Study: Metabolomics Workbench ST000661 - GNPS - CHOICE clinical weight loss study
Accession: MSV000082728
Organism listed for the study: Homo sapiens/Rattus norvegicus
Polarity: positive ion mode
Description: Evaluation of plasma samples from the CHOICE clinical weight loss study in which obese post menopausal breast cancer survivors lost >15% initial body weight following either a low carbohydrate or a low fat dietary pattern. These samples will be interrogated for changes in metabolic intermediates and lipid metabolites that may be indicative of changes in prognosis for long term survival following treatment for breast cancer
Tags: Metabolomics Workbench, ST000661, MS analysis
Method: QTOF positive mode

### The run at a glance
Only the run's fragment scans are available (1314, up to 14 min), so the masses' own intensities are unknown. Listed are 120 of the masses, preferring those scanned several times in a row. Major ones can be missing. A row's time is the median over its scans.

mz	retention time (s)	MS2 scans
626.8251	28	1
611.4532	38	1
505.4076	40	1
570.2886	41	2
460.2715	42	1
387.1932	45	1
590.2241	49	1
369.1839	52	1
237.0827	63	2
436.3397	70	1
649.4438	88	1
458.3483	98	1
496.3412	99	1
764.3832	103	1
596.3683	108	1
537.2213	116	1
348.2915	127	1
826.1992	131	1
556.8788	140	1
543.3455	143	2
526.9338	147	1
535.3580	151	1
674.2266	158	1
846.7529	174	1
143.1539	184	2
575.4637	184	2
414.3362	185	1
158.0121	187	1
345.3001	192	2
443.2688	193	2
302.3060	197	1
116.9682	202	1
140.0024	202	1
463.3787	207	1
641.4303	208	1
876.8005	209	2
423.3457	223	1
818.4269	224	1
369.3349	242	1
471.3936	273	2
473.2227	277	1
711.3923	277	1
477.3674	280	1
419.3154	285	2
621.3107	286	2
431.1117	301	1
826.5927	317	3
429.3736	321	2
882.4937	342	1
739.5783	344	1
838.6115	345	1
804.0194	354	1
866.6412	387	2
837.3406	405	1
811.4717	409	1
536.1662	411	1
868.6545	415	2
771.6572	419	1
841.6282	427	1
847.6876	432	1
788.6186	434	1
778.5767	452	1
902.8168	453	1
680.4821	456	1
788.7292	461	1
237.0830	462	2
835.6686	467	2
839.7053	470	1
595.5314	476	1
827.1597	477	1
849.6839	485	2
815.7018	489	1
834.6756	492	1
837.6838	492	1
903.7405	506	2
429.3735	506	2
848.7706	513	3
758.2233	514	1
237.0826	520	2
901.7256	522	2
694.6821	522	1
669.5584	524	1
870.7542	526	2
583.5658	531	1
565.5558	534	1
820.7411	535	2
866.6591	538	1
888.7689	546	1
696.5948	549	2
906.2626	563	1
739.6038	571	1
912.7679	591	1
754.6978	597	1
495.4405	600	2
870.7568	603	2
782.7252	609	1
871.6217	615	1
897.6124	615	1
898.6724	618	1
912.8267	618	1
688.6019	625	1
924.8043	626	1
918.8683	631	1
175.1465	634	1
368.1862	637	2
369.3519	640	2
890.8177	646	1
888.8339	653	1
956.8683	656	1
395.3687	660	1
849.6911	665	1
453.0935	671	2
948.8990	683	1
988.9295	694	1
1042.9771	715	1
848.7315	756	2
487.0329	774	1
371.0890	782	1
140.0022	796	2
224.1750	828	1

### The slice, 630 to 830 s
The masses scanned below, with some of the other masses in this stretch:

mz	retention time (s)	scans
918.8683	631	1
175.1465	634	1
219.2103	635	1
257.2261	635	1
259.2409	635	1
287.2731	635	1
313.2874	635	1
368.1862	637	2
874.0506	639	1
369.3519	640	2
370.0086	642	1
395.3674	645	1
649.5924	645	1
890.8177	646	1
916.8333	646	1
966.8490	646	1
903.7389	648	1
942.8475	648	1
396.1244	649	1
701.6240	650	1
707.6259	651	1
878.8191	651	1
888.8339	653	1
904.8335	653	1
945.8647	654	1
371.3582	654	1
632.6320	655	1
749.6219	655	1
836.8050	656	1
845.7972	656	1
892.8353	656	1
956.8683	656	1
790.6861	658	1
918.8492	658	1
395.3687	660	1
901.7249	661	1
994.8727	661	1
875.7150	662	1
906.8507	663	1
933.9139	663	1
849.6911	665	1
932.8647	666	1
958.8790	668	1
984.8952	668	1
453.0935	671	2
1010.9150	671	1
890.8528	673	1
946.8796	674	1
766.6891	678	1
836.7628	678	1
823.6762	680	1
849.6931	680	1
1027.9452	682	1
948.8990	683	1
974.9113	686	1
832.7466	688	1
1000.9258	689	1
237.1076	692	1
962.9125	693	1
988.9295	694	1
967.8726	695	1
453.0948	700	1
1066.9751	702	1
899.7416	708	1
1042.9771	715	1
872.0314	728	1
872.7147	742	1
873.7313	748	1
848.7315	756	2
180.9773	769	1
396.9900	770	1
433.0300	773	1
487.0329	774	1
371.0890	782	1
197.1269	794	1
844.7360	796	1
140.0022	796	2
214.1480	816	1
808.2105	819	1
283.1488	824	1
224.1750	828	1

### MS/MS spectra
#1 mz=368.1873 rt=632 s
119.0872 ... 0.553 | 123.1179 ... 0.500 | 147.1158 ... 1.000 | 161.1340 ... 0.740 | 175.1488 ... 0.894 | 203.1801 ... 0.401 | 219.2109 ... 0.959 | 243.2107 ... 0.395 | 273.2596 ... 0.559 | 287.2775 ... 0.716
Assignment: Ion formula probably C22H26NO4+. This scan alone may not settle the call.

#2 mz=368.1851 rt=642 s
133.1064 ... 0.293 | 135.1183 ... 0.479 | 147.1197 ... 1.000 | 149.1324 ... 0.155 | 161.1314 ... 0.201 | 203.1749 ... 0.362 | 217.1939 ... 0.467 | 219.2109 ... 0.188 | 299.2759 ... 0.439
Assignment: Ion formula probably C22H26NO4+. This scan alone may not settle the call. Much of the strong signal is not assigned to this ion.

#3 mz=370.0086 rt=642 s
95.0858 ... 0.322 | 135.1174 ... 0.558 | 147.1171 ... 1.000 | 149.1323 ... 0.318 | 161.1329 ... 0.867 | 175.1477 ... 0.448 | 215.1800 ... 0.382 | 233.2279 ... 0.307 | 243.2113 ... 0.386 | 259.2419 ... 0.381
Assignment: Fragments with one fitting formula: 161.1329 C12H17+, 149.1323 C11H17+, 147.1171 C11H15+, 135.1174 C10H15+, 95.0858 C7H11+.

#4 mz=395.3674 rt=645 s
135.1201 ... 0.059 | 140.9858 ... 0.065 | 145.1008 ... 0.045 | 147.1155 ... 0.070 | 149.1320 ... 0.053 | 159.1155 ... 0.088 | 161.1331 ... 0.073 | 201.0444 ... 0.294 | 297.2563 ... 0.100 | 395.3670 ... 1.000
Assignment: Fragments with one fitting formula: 161.1331 C12H17+.

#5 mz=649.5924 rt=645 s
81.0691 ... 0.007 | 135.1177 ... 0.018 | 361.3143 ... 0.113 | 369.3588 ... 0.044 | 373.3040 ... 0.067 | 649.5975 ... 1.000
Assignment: Composition C45H77O2+; not identified further. This scan alone may not settle the call.

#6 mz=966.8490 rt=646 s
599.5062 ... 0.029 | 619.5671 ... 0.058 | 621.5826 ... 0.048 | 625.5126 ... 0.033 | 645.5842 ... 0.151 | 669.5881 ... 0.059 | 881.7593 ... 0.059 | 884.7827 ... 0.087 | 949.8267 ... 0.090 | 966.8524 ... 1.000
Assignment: Composition C62H112NO6+; not identified further. Confidence 0.99.
Peak assignments:
- 966.8524 C62H112NO6+ precursor
- 949.8267 C62H109O6+
- 884.7827 C60H102NO3+
- 881.7593 C57H101O6+
- 669.5881 C44H77O4+
- 645.5842 C42H77O4+
- 625.5126 C40H67NO4+•
- 621.5826 C40H77O4+
- 619.5671 C40H75O4+
- 599.5062 C39H67O4+

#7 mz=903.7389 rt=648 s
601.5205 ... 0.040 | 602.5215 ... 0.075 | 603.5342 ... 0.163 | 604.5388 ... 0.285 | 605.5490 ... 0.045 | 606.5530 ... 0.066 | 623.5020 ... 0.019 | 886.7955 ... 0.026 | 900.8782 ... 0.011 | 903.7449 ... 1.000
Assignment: Ion formula probably C57H100NaO6+.

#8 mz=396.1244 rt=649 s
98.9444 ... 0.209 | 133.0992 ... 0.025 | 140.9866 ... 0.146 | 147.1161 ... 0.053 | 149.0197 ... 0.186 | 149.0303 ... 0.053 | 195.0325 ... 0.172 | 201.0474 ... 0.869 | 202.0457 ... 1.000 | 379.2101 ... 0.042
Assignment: Ranked ion formulas (unconfirmed): C17H22N3O6S+, score 0.12.

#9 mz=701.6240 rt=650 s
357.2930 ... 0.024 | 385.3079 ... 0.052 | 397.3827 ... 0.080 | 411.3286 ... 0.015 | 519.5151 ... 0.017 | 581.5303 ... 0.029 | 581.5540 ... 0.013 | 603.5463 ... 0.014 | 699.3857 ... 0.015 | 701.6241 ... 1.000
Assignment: [M+H]+ of C49H80O2; probably SE 29:1/20:4, CCCCCC=CCC=CCC=CCC=CCCCC(=O)OC1CCC2(C)C(=CCC3C2CCC2(C)C(C(C)CCC(CC)C(C)C)CCC32)C1 or a near isomer. Confidence 0.73.
Chance of each structure for C49H80O2 [M+H]+:
- 0.29 SE 29:1/20:4, CCCCCC=CCC=CCC=CCC=CCCCC(=O)OC1CCC2(C)C(=CCC3C2CCC2(C)C(C(C)CCC(CC)C(C)C)CCC32)C1
- 0.08 CCC(CCCCC(=O)OC1CCC2(C)C(=CCC3C2CCC2(C)C(C(C)CCCC(C)C)CCC32)C1)CCCC(CC)CCc1ccccc1
- 0.63 not listed
Peak assignments:
- 701.6241 C49H81O2+ precursor
- 581.5303 C40H69O2+
- 519.5151 C35H67O2+
- 411.3286 C28H43O2+
- 397.3827 C29H49+

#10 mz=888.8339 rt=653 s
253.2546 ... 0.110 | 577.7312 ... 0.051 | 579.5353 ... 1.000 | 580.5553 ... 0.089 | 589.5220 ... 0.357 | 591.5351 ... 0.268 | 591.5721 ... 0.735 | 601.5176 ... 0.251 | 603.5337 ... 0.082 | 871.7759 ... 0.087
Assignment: Ion formula probably C57H110NO5+.
Peak assignments:
- 603.5337 C39H71O4+
- 591.5721 C39H75O3+
- 591.5351 C38H71O4+
- 589.5220 C38H69O4+
- 579.5353 C37H71O4+
- 253.2546 C17H33O+

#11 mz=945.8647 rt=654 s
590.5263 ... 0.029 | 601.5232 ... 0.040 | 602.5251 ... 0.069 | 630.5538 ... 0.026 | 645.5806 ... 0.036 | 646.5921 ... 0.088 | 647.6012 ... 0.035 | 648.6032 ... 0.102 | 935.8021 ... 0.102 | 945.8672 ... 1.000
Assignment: Ion formula probably C60H114NO6+. What was isolated is the M+1 isotope of that ion. Confidence 0.73.

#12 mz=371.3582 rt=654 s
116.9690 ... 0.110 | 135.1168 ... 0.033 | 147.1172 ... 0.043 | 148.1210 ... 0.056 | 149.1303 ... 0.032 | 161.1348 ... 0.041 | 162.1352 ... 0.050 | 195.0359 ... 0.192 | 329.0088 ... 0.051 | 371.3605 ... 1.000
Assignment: Fragments with one fitting formula: 147.1172 C11H15+, 135.1168 C10H15+.

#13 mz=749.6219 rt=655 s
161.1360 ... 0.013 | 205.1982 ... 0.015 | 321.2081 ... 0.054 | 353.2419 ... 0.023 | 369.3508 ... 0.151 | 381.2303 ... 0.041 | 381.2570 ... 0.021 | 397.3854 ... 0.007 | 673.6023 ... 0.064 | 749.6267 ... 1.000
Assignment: Ion formula probably C51H82NaO2+. This ion alone may not settle the call.

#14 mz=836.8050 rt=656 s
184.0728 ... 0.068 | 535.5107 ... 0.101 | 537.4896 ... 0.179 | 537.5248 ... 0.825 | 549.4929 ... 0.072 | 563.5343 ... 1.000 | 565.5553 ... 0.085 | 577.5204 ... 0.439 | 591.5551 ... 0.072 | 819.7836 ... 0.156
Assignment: Composition C53H106NO5+; not identified further.

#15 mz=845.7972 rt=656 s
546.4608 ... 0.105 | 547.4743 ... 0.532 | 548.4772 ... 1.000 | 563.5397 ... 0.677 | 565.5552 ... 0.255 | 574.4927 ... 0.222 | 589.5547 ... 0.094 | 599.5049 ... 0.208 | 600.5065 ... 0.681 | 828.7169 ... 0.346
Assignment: Ion formula probably C55H105O5+.

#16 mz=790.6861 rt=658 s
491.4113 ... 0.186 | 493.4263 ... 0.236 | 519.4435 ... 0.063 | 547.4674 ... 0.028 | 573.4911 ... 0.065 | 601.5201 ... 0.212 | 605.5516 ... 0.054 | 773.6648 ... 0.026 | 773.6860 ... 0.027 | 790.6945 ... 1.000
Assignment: Ion formula probably C49H92NO6+.
Peak assignments:
- 790.6945 C49H92NO6+ precursor
- 773.6860 C49H91NO5+•
- 773.6648 C49H89O6+
- 605.5516 C39H73O4+
- 601.5201 C39H69O4+
- 573.4911 C37H65O4+
- 519.4435 C33H59O4+
- 493.4263 C31H57O4+
- 491.4113 C31H55O4+

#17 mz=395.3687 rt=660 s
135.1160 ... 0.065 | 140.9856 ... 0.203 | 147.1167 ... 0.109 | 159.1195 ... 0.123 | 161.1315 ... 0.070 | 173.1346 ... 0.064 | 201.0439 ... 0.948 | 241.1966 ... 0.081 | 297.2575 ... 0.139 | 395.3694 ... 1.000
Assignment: Ion formula probably C29H47+. This scan alone may not settle the call.

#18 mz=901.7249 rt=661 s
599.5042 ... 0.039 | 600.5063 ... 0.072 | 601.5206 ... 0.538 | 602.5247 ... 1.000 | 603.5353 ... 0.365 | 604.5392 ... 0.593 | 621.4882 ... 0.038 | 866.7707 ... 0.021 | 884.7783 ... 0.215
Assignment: Ion formula probably C57H98NaO6+.

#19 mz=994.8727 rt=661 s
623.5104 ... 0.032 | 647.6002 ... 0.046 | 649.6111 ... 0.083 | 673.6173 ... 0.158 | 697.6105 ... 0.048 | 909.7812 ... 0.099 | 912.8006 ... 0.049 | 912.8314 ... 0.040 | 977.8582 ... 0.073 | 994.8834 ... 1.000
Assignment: Ion formula probably C62H117NNaO6+. This ion alone may not settle the call. Confidence 0.69.
Peak assignments:
- 994.8834 C62H117NNaO6+ precursor
- 977.8582 C62H114NaO6+
- 909.7812 C56H104NNaO6+•
- 673.6173 C44H81O4+

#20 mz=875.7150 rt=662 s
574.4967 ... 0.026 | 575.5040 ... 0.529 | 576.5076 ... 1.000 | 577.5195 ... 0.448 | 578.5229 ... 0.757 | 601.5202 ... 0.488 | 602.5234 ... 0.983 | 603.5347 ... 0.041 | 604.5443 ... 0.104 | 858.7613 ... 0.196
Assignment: Ion formula probably C55H96NaO6+.

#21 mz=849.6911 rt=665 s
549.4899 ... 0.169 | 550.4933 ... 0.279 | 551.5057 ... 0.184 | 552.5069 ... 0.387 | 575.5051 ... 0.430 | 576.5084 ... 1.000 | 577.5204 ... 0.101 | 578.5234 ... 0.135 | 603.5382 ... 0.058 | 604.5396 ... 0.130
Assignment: Ion formula probably C53H94NaO6+.

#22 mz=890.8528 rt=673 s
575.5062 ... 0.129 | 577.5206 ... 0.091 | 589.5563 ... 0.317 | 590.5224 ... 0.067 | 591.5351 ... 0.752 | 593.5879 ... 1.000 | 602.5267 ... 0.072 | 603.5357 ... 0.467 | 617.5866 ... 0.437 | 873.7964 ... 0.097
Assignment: Ion formula probably C57H112NO5+.
Peak assignments:
- 617.5866 C41H77O3+
- 593.5879 C39H77O3+
- 591.5351 C38H71O4+
- 589.5563 C39H73O3+
- 577.5206 C37H69O4+

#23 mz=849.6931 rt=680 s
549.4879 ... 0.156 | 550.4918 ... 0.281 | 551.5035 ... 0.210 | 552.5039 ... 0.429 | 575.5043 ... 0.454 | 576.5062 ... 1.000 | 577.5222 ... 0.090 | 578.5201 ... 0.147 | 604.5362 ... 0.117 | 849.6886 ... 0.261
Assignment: Ion formula probably C53H94NaO6+.

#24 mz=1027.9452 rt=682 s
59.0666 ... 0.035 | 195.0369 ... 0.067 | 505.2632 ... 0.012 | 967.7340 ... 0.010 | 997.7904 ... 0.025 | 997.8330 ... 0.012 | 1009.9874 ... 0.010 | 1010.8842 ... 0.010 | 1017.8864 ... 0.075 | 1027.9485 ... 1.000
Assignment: Ion formula probably C65H123N2O6+. This ion alone may not settle the call.

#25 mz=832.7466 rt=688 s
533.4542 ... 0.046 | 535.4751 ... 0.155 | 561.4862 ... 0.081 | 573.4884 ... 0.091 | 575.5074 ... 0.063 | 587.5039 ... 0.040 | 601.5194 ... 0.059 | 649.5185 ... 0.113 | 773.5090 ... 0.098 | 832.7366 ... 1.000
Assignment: Ion formula probably C52H98NO6+.
Peak assignments:
- 832.7366 C52H98NO6+ precursor
- 601.5194 C39H69O4+
- 587.5039 C38H67O4+
- 575.5074 C37H67O4+
- 573.4884 C37H65O4+
- 561.4862 C36H65O4+
- 535.4751 C34H63O4+
- 533.4542 C34H61O4+

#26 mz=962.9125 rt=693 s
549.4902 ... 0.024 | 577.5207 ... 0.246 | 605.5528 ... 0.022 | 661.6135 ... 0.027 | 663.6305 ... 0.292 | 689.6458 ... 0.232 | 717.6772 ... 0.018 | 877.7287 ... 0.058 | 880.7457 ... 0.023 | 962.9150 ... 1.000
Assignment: Level 3: TG 58:1 | C61H116O6 | [M+NH4]+.
Peak assignments:
- 962.9150 C61H120NO6+ precursor
- 717.6772 C47H89O4+
- 689.6458 C45H85O4+
- 663.6305 C43H83O4+
- 661.6135 C43H81O4+
- 605.5528 C39H73O4+
- 577.5207 C37H69O4+
- 549.4902 C35H65O4+

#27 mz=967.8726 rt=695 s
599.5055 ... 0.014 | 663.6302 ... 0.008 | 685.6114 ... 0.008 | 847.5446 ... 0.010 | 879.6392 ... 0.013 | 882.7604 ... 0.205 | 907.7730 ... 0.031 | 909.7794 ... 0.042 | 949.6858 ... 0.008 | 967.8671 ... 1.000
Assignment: Appears at about the same time as scan 26, and the two masses fit one molecule, C61H116O6, as [M+NH4]+ there and [M+Na]+ here. The ion is then C61H116NaO6+.

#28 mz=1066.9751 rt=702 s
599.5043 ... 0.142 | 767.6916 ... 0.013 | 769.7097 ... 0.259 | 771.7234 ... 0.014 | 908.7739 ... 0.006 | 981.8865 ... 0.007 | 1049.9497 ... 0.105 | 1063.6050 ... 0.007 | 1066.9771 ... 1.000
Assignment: Ion formula probably C69H128NO6+.
Peak assignments:
- 1066.9771 C69H128NO6+ precursor
- 1049.9497 C69H125O6+
- 771.7234 C51H95O4+
- 769.7097 C51H93O4+
- 767.6916 C51H91O4+
- 599.5043 C39H67O4+

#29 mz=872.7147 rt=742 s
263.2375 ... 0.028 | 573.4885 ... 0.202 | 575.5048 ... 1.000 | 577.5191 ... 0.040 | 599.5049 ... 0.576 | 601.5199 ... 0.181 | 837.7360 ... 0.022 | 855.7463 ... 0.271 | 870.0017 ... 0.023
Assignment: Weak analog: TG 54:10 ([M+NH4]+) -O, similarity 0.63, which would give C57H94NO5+.

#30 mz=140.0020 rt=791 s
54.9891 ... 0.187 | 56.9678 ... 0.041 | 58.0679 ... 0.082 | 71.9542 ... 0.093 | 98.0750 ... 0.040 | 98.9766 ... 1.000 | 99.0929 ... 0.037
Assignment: Likely inorganic or metal-containing ion. Confidence 0.80.

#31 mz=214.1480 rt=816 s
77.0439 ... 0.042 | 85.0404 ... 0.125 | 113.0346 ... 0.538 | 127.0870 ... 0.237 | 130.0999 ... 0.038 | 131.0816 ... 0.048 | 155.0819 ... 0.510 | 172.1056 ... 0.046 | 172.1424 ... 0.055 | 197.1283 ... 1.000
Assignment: Not annotated.

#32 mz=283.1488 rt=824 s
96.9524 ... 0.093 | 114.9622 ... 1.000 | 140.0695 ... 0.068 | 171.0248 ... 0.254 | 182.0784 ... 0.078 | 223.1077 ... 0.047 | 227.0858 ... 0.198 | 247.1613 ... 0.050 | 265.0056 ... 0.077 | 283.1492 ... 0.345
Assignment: Ion formula probably C12H28O3PS+. This scan alone may not settle the call. Confidence 0.58.
Chance of each structure for C12H27O3PS [M+H]+:
- 0.06 CCCCOP(=S)(OCCCC)OCCCC
- 0.06 1-[butoxy(butylsulfanyl)phosphoryl]oxybutane, CCCCOP(=O)(OCCCC)SCCCC
- 0.03 CC(C)COP(=O)(OCC(C)C)SCC(C)C
- 0.85 not listed
Peak assignments:
- 283.1492 C12H28O3PS+ precursor
- 227.0858 C8H20O3PS+
- 171.0248 C4H12O3PS+
- 114.9622 H4O3PS+

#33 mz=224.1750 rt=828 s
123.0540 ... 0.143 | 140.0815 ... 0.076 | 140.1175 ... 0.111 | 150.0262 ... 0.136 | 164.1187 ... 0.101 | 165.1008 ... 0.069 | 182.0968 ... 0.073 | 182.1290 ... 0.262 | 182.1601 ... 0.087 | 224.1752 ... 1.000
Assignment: Mass differences fit C3H6 to 182.1290, C3H9N to 165.1008.

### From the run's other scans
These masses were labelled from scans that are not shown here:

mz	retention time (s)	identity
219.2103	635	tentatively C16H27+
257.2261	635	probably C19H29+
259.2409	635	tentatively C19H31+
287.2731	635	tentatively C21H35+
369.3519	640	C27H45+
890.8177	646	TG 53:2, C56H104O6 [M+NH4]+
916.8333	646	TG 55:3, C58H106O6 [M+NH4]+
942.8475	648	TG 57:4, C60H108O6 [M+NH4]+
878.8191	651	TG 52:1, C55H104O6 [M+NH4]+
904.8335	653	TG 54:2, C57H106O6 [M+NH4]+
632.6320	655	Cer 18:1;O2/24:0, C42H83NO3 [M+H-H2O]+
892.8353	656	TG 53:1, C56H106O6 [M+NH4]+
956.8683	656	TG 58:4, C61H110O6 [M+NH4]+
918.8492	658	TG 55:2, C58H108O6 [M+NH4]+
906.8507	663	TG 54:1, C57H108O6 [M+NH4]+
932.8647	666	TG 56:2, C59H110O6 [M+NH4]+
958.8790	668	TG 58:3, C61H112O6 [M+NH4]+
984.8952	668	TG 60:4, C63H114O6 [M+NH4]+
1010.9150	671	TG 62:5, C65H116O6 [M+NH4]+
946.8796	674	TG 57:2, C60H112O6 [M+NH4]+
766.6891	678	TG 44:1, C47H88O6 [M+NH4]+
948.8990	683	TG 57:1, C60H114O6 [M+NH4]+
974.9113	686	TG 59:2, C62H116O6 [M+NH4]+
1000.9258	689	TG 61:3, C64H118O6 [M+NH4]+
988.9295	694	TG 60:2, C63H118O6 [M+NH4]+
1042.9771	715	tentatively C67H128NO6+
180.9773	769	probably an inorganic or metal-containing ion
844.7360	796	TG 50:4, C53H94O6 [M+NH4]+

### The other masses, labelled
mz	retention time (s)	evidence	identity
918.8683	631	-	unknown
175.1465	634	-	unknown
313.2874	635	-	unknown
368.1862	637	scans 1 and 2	tentatively C22H26NO4+
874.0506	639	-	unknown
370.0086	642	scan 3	unknown
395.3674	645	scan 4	unknown
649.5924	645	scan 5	probably C45H77O2+
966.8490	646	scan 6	C62H112NO6+
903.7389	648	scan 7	tentatively C57H100NaO6+
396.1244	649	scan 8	unknown
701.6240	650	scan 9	likely SE 29:1/20:4 or an isomer, C49H80O2 [M+H]+
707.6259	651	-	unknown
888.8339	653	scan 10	tentatively C57H110NO5+
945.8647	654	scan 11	perhaps an isotope peak of C60H114NO6+
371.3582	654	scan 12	unknown
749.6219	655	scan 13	tentatively C51H82NaO2+
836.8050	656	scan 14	probably C53H106NO5+
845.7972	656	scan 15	tentatively C55H105O5+
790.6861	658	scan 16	tentatively C49H92NO6+
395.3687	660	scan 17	tentatively C29H47+
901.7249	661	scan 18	tentatively C57H98NaO6+
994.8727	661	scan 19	tentatively C62H117NNaO6+
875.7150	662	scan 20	tentatively C55H96NaO6+
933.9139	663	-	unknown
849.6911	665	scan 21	tentatively C53H94NaO6+
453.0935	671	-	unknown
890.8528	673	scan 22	tentatively C57H112NO5+
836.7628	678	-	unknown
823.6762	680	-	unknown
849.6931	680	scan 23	tentatively C53H94NaO6+
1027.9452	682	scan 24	tentatively C65H123N2O6+
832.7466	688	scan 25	tentatively C52H98NO6+
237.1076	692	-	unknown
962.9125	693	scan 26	TG 58:1, C61H116O6 [M+NH4]+
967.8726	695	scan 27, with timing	probably [M+Na]+ of the molecule that gives 962.9125 (TG 58:1)
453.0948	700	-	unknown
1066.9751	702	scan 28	tentatively C69H128NO6+
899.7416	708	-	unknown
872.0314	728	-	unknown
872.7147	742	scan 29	unknown
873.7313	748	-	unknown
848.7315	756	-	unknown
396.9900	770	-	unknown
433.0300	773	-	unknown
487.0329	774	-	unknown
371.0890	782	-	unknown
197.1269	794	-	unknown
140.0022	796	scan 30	probably an inorganic or metal-containing ion
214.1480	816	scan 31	unknown
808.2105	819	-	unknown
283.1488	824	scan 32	tentatively C12H28O3PS+
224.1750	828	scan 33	unknown

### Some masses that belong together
- At 693 s, 2 masses probably come from one molecule, TG 58:1 (C61H116O6): 962.9125 [M+NH4]+ and 967.8726 [M+Na]+.